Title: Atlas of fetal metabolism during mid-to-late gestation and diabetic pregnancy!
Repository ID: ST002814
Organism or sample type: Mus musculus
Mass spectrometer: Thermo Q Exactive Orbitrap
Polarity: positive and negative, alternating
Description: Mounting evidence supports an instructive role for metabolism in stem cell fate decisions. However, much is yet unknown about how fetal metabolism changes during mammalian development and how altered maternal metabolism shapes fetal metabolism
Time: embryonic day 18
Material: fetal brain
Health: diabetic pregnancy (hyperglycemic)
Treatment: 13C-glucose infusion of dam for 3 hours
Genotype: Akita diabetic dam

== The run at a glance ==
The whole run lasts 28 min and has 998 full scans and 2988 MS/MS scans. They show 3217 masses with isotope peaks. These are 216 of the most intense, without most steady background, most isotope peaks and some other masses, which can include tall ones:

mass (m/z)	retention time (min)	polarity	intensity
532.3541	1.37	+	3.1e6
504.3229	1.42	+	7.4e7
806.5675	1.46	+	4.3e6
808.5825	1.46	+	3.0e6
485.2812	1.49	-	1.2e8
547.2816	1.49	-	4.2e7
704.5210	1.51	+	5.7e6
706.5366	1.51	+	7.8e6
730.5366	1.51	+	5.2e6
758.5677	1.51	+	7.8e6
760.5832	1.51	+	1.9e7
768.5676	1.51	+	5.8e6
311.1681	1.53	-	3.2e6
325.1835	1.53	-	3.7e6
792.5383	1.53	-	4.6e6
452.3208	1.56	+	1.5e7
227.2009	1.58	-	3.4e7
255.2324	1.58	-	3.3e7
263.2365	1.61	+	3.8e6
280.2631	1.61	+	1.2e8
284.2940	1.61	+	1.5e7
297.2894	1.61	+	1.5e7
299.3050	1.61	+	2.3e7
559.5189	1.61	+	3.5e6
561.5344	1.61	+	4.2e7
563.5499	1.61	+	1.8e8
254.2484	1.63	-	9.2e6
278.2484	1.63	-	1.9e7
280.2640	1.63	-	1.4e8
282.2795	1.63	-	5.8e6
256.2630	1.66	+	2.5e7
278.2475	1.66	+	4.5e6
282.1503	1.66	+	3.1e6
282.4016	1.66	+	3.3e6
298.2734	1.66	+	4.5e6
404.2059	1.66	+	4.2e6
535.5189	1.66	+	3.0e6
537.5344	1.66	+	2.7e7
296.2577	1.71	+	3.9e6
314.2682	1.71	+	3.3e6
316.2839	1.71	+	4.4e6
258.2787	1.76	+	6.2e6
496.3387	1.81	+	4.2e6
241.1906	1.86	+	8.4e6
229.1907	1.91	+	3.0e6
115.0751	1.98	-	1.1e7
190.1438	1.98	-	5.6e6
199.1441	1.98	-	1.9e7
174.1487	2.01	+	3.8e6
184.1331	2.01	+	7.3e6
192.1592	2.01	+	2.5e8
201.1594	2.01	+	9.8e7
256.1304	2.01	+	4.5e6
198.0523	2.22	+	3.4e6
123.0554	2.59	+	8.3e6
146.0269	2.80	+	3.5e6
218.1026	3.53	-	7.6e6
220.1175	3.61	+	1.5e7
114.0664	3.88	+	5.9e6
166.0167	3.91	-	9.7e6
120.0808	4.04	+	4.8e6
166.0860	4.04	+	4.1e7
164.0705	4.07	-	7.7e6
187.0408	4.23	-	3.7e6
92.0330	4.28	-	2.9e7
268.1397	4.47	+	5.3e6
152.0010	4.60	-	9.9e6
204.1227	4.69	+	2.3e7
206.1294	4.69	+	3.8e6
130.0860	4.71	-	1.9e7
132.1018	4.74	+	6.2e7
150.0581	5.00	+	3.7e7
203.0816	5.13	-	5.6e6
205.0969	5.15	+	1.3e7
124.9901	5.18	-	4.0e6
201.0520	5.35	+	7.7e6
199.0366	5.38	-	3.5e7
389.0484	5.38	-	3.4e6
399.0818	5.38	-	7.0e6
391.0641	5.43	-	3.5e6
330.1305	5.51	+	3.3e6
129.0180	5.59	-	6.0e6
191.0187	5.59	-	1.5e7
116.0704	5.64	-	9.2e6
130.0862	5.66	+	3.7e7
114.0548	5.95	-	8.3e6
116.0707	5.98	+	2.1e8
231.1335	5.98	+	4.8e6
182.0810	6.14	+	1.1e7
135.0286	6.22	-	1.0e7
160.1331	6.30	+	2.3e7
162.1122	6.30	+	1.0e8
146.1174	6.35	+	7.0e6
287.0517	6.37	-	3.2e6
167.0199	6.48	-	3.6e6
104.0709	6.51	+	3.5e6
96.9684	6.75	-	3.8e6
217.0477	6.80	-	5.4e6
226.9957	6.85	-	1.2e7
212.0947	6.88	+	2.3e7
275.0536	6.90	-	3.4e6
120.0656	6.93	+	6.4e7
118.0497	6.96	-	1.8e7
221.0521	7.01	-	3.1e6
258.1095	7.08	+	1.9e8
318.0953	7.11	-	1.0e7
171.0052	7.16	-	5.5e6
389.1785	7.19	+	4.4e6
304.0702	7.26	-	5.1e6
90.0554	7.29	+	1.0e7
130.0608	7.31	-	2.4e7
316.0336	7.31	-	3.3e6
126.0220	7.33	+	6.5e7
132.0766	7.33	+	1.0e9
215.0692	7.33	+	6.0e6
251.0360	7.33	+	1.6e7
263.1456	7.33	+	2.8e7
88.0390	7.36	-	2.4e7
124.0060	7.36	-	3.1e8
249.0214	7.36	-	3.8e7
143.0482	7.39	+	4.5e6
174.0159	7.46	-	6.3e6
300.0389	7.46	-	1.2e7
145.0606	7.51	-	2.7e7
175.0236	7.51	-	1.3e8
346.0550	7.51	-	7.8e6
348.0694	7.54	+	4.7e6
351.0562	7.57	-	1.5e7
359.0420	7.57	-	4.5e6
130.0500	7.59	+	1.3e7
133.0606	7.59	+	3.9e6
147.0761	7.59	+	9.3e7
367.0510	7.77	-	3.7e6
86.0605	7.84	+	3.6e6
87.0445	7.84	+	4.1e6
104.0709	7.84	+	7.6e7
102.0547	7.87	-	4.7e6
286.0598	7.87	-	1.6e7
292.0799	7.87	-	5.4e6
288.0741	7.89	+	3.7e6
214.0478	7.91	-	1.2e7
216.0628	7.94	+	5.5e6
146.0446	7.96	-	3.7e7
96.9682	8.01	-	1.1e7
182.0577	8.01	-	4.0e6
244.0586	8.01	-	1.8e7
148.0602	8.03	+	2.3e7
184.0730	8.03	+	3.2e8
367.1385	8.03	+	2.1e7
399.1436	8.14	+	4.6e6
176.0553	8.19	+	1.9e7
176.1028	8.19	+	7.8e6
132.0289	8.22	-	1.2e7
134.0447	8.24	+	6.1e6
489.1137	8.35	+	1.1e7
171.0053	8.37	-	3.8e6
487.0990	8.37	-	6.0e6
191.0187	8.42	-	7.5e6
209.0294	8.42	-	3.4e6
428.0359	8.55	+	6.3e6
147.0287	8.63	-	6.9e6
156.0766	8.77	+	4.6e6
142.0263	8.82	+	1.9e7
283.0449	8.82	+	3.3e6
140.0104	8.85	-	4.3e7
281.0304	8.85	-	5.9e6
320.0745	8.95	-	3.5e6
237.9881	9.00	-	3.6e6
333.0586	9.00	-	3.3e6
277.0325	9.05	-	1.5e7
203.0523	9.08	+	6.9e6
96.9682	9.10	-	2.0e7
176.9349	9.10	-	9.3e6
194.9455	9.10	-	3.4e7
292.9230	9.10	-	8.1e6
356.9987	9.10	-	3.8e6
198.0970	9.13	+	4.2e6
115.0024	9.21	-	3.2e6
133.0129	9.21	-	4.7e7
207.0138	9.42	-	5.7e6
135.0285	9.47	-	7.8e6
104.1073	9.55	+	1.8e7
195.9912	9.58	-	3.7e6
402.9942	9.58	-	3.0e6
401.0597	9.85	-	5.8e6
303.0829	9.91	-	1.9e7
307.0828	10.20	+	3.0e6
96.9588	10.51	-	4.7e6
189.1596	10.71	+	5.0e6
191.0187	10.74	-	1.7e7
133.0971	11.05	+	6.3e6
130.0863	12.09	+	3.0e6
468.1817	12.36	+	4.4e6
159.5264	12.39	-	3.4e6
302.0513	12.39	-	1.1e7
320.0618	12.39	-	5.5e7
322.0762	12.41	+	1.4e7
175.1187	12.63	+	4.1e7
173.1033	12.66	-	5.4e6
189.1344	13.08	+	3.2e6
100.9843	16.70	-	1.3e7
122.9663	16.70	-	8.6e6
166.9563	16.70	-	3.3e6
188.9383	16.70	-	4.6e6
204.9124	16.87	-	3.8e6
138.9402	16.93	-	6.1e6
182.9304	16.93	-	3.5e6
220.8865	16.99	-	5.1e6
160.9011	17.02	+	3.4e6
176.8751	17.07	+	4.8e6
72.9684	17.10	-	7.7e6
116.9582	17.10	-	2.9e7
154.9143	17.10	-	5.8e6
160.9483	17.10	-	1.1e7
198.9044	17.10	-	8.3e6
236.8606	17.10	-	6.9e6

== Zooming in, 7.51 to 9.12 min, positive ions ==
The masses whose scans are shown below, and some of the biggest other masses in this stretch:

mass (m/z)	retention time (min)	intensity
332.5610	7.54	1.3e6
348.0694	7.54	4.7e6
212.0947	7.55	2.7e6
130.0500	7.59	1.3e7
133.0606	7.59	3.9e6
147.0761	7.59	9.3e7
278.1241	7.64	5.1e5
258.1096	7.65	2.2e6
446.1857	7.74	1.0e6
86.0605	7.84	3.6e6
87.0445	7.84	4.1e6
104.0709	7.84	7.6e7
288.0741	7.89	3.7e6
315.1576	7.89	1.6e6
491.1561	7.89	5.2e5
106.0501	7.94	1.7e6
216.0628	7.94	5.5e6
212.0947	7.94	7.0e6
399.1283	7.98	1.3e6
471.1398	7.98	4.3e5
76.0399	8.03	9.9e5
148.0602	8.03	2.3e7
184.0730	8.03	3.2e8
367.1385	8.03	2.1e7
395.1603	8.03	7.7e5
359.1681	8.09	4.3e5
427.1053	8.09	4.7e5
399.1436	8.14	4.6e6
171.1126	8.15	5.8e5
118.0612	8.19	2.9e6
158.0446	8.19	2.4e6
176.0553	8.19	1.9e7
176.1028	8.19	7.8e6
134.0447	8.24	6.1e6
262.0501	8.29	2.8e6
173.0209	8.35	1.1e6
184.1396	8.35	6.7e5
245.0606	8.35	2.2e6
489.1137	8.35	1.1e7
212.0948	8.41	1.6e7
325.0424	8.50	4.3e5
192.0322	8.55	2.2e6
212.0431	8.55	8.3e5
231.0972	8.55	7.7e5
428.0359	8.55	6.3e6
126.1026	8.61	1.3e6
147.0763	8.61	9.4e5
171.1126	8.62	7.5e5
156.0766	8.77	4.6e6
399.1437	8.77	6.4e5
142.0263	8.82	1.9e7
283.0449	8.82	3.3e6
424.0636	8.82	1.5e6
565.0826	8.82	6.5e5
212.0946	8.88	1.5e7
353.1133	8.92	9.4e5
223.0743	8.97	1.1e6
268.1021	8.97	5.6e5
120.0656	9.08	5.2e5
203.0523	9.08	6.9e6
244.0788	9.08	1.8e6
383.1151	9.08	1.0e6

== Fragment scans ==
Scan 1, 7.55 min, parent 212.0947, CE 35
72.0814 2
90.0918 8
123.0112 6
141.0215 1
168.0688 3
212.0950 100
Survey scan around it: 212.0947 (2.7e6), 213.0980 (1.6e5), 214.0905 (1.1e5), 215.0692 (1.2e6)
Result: Composition C7H18NO4S+; not identified further. Class: Organic sulfonic acids and derivatives.
Peak assignments:
72.0814 C4H10N+ loss of C3H8O4S
90.0918 C4H12NO+ loss of C3H6O3S
123.0112 C3H7O3S+ loss of C4H11NO
141.0215 C3H9O4S+ loss of C4H9N
168.0688 C5H14NO3S+ loss of C2H4O
212.0950 C7H18NO4S+ precursor

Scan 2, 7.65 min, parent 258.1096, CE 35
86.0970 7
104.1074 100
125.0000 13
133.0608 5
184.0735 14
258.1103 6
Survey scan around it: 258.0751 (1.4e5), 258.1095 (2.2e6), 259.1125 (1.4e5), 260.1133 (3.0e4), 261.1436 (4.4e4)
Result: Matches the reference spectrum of Glycero-3-phosphocholine. Formula C8H20NO6P, ion [M+H]+, structure C[N+](C)(C)CCOP(=O)([O-])OCC(O)CO. (Lipids and lipid-like molecules / Glycerophospholipids).
Peak assignments:
86.0970 C5H12N+ loss of C3H9O6P
104.1074 C5H14NO+ loss of C3H7O5P
125.0000 C2H6O4P+ loss of C6H15NO2
184.0735 C5H15NO4P+ loss of C3H6O2
258.1103 C8H21NO6P+ precursor

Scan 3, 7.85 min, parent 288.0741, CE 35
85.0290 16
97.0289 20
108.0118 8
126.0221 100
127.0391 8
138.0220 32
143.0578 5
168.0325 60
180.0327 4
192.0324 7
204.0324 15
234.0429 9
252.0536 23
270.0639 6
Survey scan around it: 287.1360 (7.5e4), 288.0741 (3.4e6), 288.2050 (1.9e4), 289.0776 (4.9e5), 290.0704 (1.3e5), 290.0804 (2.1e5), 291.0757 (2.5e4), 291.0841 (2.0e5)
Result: Level 3: related to the [M+H]+ ion of a known compound, O=S(=O)(O)CCNCC(O)C(O)C(O)CO, with +CO (+27.9949 Da). (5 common, 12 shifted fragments) Formula C8H17NO8S, [M+H]+. Treat the relationship as a lead only.
Peak assignments:
97.0289 C5H5O2+
108.0118 C2H6NO2S+ loss of C6H12O6
126.0221 C2H8NO3S+ loss of C6H10O5
127.0391 C6H7O3+
138.0220 C3H8NO3S+ loss of C5H10O5
168.0325 C4H10NO4S+ loss of C4H8O4
180.0327 C5H10NO4S+ loss of C3H8O4
192.0324 C6H10NO4S+
204.0324 C7H10NO4S+
234.0429 C8H12NO5S+ loss of 3 H2O
252.0536 C8H14NO6S+ loss of 2 H2O
270.0639 C8H16NO7S+ loss of H2O

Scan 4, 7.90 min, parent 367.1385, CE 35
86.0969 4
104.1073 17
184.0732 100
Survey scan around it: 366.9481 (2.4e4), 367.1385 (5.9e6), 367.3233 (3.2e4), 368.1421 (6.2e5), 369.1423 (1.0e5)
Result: Composition C10H29N2O8P2+; not identified further. Another ion of the same compound would help confirm this.
Peak assignments:
86.0969 C5H12N+
104.1073 C5H14NO+
184.0732 C5H15NO4P+ loss of C5H14NO4P

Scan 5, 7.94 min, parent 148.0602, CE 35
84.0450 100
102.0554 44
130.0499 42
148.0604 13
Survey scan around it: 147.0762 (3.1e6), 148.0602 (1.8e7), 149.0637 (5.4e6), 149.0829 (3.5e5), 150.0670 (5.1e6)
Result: [M+H]+, C5H9NO4, C(N)(CCC(=O)O)C(=O)O, glutamic acid [level 2]. Class: Organic acids and derivatives > Carboxylic acids and derivatives.
Peak assignments:
84.0450 C4H6NO+ loss of CH2O2 + H2O
102.0554 C4H8NO2+ loss of CH2O2
130.0499 C5H8NO3+ loss of H2O
148.0604 C5H10NO4+ precursor

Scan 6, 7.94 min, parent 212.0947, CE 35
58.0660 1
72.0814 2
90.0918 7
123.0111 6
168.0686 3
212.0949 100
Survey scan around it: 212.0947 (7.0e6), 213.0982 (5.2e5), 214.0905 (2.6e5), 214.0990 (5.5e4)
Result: Composition C7H18NO4S+; not identified further. Class: Organic sulfonic acids and derivatives.
Peak assignments:
58.0660 C3H8N+ loss of C4H10O4S
72.0814 C4H10N+ loss of C3H8O4S
90.0918 C4H12NO+ loss of C3H6O3S
123.0111 C3H7O3S+ loss of C4H11NO
168.0686 C5H14NO3S+ loss of C2H4O
212.0949 C7H18NO4S+ precursor

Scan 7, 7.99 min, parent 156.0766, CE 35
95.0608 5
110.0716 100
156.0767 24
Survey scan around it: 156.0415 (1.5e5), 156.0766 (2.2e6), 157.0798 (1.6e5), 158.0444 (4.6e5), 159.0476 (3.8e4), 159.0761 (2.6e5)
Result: histidine, NC(Cc1c[nH]cn1)C(=O)O; C6H9N3O2, [M+H]+. No standard was run. Class: Carboxylic acids and derivatives.
Ranked candidates for C6H9N3O2 [M+H]+:
histidine, NC(Cc1c[nH]cn1)C(=O)O (90%)
none of these (10%)
Peak assignments:
95.0608 C5H7N2+ loss of CH3NO2
110.0716 C5H8N3+ histidine immonium
156.0767 C6H10N3O2+ precursor

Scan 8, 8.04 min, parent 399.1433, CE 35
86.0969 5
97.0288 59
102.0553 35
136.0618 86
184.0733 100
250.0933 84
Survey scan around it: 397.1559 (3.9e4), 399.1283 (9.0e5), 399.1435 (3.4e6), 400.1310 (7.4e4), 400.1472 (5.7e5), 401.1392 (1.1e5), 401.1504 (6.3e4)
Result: Formula C15H22N6O5S ([M+H]+), rings plus double bonds: 8. No structure assigned.
Peak assignments:
86.0969 C5H12N+
97.0288 C5H5O2+
102.0553 C4H8NO2+
136.0618 C5H6N5+
250.0933 C10H12N5O3+ loss of C5H11NO2S

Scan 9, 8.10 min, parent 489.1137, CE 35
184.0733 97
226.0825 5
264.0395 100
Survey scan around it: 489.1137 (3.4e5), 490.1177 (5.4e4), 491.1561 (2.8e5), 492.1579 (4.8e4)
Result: [M+H]+ of Citicoline (C14H26N4O11P2); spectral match. C[N+](C)(C)CCOP(=O)([O-])OP(=O)(O)OCC1OC(n2ccc(N)nc2=O)C(O)C1O. Class: Pyrimidine nucleotides.
Peak assignments:
184.0733 C5H15NO4P+ phosphocholine head group
226.0825 C9H12N3O4+

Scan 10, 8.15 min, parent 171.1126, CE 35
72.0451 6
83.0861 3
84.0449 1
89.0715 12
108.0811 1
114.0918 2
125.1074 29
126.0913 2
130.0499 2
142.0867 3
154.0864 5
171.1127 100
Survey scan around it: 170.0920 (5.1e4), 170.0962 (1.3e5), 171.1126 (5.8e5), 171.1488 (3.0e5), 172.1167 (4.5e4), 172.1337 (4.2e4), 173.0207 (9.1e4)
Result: Composition C8H15N2O2+; not identified further.
Ranked candidates for C8H14N2O2 [M+H]+:
1,5-diazecane-2,6-dione, O=C1CCCCNC(=O)CCN1 (10%)
none of these (90%)
Peak assignments:
72.0451 C3H6NO+ loss of C5H9NO
83.0861 C6H11+ loss of C2H4N2O2
84.0449 C4H6NO+ loss of C4H9NO
89.0715 C3H9N2O+ loss of C5H6O
108.0811 C7H10N+ loss of CH5NO2
114.0918 C6H12NO+ loss of C2H3NO
125.1074 C7H13N2+ loss of CH2O2
126.0913 C7H12NO+ loss of CH3NO
142.0867 C7H12NO2+ loss of CH3N
154.0864 C8H12NO2+ loss of NH3
171.1127 C8H15N2O2+ precursor

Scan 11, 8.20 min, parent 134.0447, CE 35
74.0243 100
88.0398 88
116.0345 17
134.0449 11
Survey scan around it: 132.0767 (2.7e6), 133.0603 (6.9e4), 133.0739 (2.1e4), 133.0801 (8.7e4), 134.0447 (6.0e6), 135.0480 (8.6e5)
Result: Aspartic acid, NC(CC(=O)O)C(=O)O; C4H7NO4, [M+H]+. No standard was run. Class: Carboxylic acids and derivatives.
Ranked candidates for C4H7NO4 [M+H]+:
Aspartic acid, NC(CC(=O)O)C(=O)O (97%)
none of these (3%)
Peak assignments:
74.0243 C2H4NO2+ loss of C2H4O2
88.0398 C3H6NO2+ loss of CH2O2
116.0345 C4H6NO3+ loss of H2O
134.0449 C4H8NO4+ precursor

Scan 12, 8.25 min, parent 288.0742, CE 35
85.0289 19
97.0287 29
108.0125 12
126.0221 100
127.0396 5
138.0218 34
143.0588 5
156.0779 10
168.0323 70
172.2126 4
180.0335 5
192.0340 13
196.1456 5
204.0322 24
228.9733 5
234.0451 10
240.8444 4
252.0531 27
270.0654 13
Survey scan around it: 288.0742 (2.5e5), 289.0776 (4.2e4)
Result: Level 3: related to the [M+H]+ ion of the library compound, O=S(=O)(O)CCNCC(O)C(O)C(O)CO, with +CO (+27.9949 Da). (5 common, 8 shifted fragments) So [M+H]+ of C8H17NO8S. The scaffold is a hypothesis.
Peak assignments:
97.0287 C5H5O2+
126.0221 C2H8NO3S+ loss of C6H10O5
127.0396 C6H7O3+
138.0218 C3H8NO3S+ loss of C5H10O5
168.0323 C4H10NO4S+ loss of C4H8O4
180.0335 C5H10NO4S+ loss of C3H8O4
204.0322 C7H10NO4S+
252.0531 C8H14NO6S+ loss of 2 H2O
270.0654 C8H16NO7S+ loss of H2O

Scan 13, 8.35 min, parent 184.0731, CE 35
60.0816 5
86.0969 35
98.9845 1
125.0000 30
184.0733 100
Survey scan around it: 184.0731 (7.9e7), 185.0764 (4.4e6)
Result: Composition C5H15NO4P+; not identified further.
Peak assignments:
60.0816 C3H10N+ loss of C2H5O4P
86.0969 C5H12N+ loss of H3PO4
98.9845 H4O4P+ loss of C5H11N
125.0000 C2H6O4P+ loss of C3H9N
184.0733 C5H15NO4P+ precursor

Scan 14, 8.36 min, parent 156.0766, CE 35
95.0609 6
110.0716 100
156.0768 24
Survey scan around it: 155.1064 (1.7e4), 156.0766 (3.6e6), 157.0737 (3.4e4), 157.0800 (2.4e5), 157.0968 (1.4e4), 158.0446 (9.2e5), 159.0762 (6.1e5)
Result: histidine, NC(Cc1c[nH]cn1)C(=O)O; C6H9N3O2, [M+H]+. No standard was run. Class: Carboxylic acids and derivatives.
Ranked candidates for C6H9N3O2 [M+H]+:
histidine, NC(Cc1c[nH]cn1)C(=O)O (91%)
none of these (9%)
Peak assignments:
95.0609 C5H7N2+ loss of CH3NO2
110.0716 C5H8N3+ histidine immonium
156.0768 C6H10N3O2+ precursor

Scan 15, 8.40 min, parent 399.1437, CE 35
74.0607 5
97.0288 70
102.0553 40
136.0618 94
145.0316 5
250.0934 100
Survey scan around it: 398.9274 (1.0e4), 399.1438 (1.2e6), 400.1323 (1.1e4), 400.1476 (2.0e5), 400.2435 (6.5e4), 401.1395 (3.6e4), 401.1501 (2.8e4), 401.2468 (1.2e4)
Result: Putatively S-adenosyl-L-methionine (C15H22N6O5S, [M+H]+): C[S+](CCC(N)C(=O)[O-])CC1OC(n2cnc3c(N)ncnc32)C(O)C1O. Belongs to Nucleosides, nucleotides, and analogues > 5-deoxyribonucleosides.
Peak assignments:
74.0607 C3H8NO+
97.0288 C5H5O2+
102.0553 C4H8NO2+
136.0618 C5H6N5+ protonated adenine
145.0316 C6H9O2S+
250.0934 C10H12N5O3+ loss of C5H11NO2S

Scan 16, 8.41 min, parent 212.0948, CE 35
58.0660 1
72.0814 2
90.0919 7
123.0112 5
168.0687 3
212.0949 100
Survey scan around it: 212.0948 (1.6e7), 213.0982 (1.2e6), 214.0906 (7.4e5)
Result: Composition C7H18NO4S+; not identified further. Class: Organic sulfonic acids and derivatives.
Peak assignments:
58.0660 C3H8N+ loss of C4H10O4S
72.0814 C4H10N+ loss of C3H8O4S
90.0919 C4H12NO+ loss of C3H6O3S
123.0112 C3H7O3S+ loss of C4H11NO
168.0687 C5H14NO3S+ loss of C2H4O
212.0949 C7H18NO4S+ precursor

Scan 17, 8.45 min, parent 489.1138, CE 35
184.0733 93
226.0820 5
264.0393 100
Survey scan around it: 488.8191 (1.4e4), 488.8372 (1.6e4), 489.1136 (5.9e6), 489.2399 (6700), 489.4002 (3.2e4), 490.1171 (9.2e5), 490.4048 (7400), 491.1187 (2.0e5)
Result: [M+H]+, C14H26N4O11P2, C[N+](C)(C)CCOP(=O)([O-])OP(=O)(O)OCC1OC(n2ccc(N)nc2=O)C(O)C1O, Citicoline [level 2]. Belongs to Nucleosides, nucleotides, and analogues / Pyrimidine nucleotides.
Peak assignments:
184.0733 C5H15NO4P+ phosphocholine head group
226.0820 C9H12N3O4+

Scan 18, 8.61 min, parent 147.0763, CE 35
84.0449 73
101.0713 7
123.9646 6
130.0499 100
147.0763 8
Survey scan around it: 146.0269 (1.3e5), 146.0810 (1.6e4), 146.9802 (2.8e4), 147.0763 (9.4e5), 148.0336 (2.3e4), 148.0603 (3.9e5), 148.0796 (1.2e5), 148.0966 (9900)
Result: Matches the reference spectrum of Glutamine. Formula C5H10N2O3, ion [M+H]+, structure NC(=O)CCC(N)C(=O)O. Compound class: Carboxylic acids and derivatives.
Peak assignments:
84.0449 C4H6NO+ loss of CH5NO2
101.0713 C4H9N2O+ loss of CH2O2
130.0499 C5H8NO3+ loss of NH3
147.0763 C5H11N2O3+ precursor

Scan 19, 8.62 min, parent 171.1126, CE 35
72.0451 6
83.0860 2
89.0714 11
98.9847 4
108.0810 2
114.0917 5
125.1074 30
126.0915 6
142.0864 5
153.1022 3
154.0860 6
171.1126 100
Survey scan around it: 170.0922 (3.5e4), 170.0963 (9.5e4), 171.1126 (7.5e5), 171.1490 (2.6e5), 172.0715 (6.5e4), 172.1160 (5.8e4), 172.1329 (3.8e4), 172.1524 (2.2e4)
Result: Composition C8H15N2O2+; not identified further.
Peak assignments:
72.0451 C3H6NO+ loss of C5H9NO
83.0860 C6H11+ loss of C2H4N2O2
89.0714 C3H9N2O+ loss of C5H6O
108.0810 C7H10N+ loss of CH5NO2
114.0917 C6H12NO+ loss of C2H3NO
125.1074 C7H13N2+ loss of CH2O2
126.0915 C7H12NO+ loss of CH3NO
142.0864 C7H12NO2+ loss of CH3N
153.1022 C8H13N2O+ loss of H2O
154.0860 C8H12NO2+ loss of NH3
171.1126 C8H15N2O2+ precursor

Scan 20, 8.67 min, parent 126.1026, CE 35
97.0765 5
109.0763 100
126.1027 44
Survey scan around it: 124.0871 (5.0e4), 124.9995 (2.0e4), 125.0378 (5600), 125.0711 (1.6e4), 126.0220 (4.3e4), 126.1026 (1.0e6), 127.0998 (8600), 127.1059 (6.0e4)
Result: Composition C6H12N3+; not identified further. Class: Organonitrogen compounds.
Peak assignments:
97.0765 C5H9N2+ loss of CH3N
109.0763 C6H9N2+ loss of NH3
126.1027 C6H12N3+ precursor

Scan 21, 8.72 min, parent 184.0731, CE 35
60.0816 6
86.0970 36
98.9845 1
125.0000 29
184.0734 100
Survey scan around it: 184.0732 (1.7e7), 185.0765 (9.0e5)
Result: Composition C5H15NO4P+; not identified further.
Peak assignments:
60.0816 C3H10N+ loss of C2H5O4P
86.0970 C5H12N+ loss of H3PO4
98.9845 H4O4P+ loss of C5H11N
125.0000 C2H6O4P+ loss of C3H9N
184.0734 C5H15NO4P+ precursor

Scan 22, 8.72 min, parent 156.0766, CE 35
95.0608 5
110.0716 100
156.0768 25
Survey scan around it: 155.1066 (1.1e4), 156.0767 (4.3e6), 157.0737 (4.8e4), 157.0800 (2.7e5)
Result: histidine, NC(Cc1c[nH]cn1)C(=O)O; C6H9N3O2, [M+H]+. No standard was run. Class: Carboxylic acids and derivatives.
Ranked candidates for C6H9N3O2 [M+H]+:
histidine, NC(Cc1c[nH]cn1)C(=O)O (91%)
none of these (9%)
Peak assignments:
95.0608 C5H7N2+ loss of CH3NO2
110.0716 C5H8N3+ histidine immonium
156.0768 C6H10N3O2+ precursor

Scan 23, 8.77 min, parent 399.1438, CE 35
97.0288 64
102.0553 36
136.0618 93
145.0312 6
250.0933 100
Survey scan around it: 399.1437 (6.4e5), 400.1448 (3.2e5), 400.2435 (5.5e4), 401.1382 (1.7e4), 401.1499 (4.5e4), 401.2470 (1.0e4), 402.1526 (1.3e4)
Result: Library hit: S-adenosyl-L-methionine; C15H22N6O5S; [M+H]+; C[S+](CCC(N)C(=O)[O-])CC1OC(n2cnc3c(N)ncnc32)C(O)C1O. (Nucleosides, nucleotides, and analogues / 5-deoxyribonucleosides).
Peak assignments:
97.0288 C5H5O2+
102.0553 C4H8NO2+
136.0618 C5H6N5+ protonated adenine
145.0312 C6H9O2S+
250.0933 C10H12N5O3+ loss of C5H11NO2S

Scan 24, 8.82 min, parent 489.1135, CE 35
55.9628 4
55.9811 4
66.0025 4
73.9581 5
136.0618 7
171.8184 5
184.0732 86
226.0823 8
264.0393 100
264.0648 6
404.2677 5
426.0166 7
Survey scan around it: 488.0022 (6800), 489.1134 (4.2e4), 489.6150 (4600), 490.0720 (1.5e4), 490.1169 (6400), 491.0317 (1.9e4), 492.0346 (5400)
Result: Composition C14H27N4O11P2+; not identified further. Class: Pyrimidine nucleotides.
Peak assignments:
184.0732 C5H15NO4P+
226.0823 C9H12N3O4+

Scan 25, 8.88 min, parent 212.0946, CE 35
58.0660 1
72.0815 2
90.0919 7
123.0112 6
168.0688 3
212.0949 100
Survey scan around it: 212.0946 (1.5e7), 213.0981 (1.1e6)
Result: Composition C7H18NO4S+; not identified further. Class: Organic sulfonic acids and derivatives.
Peak assignments:
58.0660 C3H8N+ loss of C4H10O4S
72.0815 C4H10N+ loss of C3H8O4S
90.0919 C4H12NO+ loss of C3H6O3S
123.0112 C3H7O3S+ loss of C4H11NO
168.0688 C5H14NO3S+ loss of C2H4O
212.0949 C7H18NO4S+ precursor

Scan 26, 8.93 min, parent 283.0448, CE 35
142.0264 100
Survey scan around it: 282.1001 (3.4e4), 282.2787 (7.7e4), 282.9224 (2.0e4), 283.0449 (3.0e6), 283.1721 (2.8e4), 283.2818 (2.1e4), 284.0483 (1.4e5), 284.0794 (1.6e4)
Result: Composition C4H17N2O8P2+; not identified further.
Peak assignments:
142.0264 C2H9NO4P+ loss of C2H8NO4P

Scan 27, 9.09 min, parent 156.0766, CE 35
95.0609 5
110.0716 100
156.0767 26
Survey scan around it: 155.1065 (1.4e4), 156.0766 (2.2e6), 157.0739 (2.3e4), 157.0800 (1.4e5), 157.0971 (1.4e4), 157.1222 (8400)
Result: histidine, NC(Cc1c[nH]cn1)C(=O)O; C6H9N3O2, [M+H]+. No standard was run. Class: Carboxylic acids and derivatives.
Ranked candidates for C6H9N3O2 [M+H]+:
histidine, NC(Cc1c[nH]cn1)C(=O)O (91%)
none of these (9%)
Peak assignments:
95.0609 C5H7N2+ loss of CH3NO2
110.0716 C5H8N3+ histidine immonium
156.0767 C6H10N3O2+ precursor

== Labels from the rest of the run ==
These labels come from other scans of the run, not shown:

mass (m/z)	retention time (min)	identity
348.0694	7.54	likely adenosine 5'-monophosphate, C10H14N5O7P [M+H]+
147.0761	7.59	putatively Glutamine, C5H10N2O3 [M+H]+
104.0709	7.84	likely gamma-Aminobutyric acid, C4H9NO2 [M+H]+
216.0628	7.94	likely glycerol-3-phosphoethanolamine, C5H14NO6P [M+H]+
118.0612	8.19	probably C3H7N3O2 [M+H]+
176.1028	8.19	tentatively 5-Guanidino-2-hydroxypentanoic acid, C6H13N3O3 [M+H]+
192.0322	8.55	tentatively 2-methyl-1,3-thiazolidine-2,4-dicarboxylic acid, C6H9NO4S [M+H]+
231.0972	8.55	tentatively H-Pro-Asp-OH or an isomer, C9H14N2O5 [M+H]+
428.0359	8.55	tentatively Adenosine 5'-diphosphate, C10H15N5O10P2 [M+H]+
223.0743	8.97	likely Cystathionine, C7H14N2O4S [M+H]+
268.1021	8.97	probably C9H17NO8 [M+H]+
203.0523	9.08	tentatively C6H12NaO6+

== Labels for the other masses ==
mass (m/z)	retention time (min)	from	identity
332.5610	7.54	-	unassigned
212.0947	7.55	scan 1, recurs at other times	C7H18NO4S+ (perhaps background, or a peak's tail)
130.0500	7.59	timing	probably [M+H-NH3]+ of the molecule that gives 147.0761 (putatively Glutamine)
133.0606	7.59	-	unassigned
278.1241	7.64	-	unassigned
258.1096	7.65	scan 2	putatively Glycero-3-phosphocholine, C8H20NO6P [M+H]+
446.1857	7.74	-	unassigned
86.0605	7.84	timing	probably [M+H-H2O]+ of the molecule that gives 104.0709 (likely gamma-Aminobutyric acid)
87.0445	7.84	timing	probably [M+H-NH3]+ of the molecule that gives 104.0709 (likely gamma-Aminobutyric acid)
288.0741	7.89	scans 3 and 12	probably C8H17NO8S [M+H]+
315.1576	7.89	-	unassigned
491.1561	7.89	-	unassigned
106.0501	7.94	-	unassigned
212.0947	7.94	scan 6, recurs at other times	C7H18NO4S+ (perhaps background, or a peak's tail)
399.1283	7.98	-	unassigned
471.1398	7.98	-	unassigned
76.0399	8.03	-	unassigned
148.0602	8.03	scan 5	putatively glutamic acid, C5H9NO4 [M+H]+
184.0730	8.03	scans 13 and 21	C5H15NO4P+
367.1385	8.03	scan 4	probably C10H29N2O8P2+
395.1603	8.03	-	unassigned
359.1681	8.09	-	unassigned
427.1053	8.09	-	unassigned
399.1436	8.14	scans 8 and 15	putatively S-adenosyl-L-methionine, C15H22N6O5S [M+H]+
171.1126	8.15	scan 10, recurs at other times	C8H15N2O2+ (perhaps background, or a peak's tail)
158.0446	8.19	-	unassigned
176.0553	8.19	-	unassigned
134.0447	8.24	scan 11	Aspartic acid, C4H7NO4 [M+H]+
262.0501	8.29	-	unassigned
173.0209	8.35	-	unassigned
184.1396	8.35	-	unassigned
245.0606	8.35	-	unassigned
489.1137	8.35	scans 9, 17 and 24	putatively Citicoline, C14H26N4O11P2 [M+H]+
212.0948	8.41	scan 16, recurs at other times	C7H18NO4S+ (perhaps background, or a peak's tail)
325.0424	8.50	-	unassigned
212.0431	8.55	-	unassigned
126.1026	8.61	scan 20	C6H12N3+
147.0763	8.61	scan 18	putatively Glutamine, C5H10N2O3 [M+H]+
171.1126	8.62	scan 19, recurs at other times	C8H15N2O2+ (perhaps background, or a peak's tail)
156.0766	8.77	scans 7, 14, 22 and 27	histidine, C6H9N3O2 [M+H]+
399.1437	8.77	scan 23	putatively S-adenosyl-L-methionine, C15H22N6O5S [M+H]+
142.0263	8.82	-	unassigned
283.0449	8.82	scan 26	C4H17N2O8P2+
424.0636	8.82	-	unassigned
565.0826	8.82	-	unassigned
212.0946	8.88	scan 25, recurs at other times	C7H18NO4S+ (perhaps background, or a peak's tail)
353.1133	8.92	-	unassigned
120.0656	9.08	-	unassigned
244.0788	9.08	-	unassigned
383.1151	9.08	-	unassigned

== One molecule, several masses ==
- At 7.59 min, 2 masses probably come from one molecule, putatively Glutamine (C5H10N2O3): 147.0761 [M+H]+ and 130.0500 [M+H-NH3]+.
- At 7.84 min, 3 masses probably come from one molecule, likely gamma-Aminobutyric acid (C4H9NO2): 104.0709 [M+H]+, 86.0605 [M+H-H2O]+ and 87.0445 [M+H-NH3]+.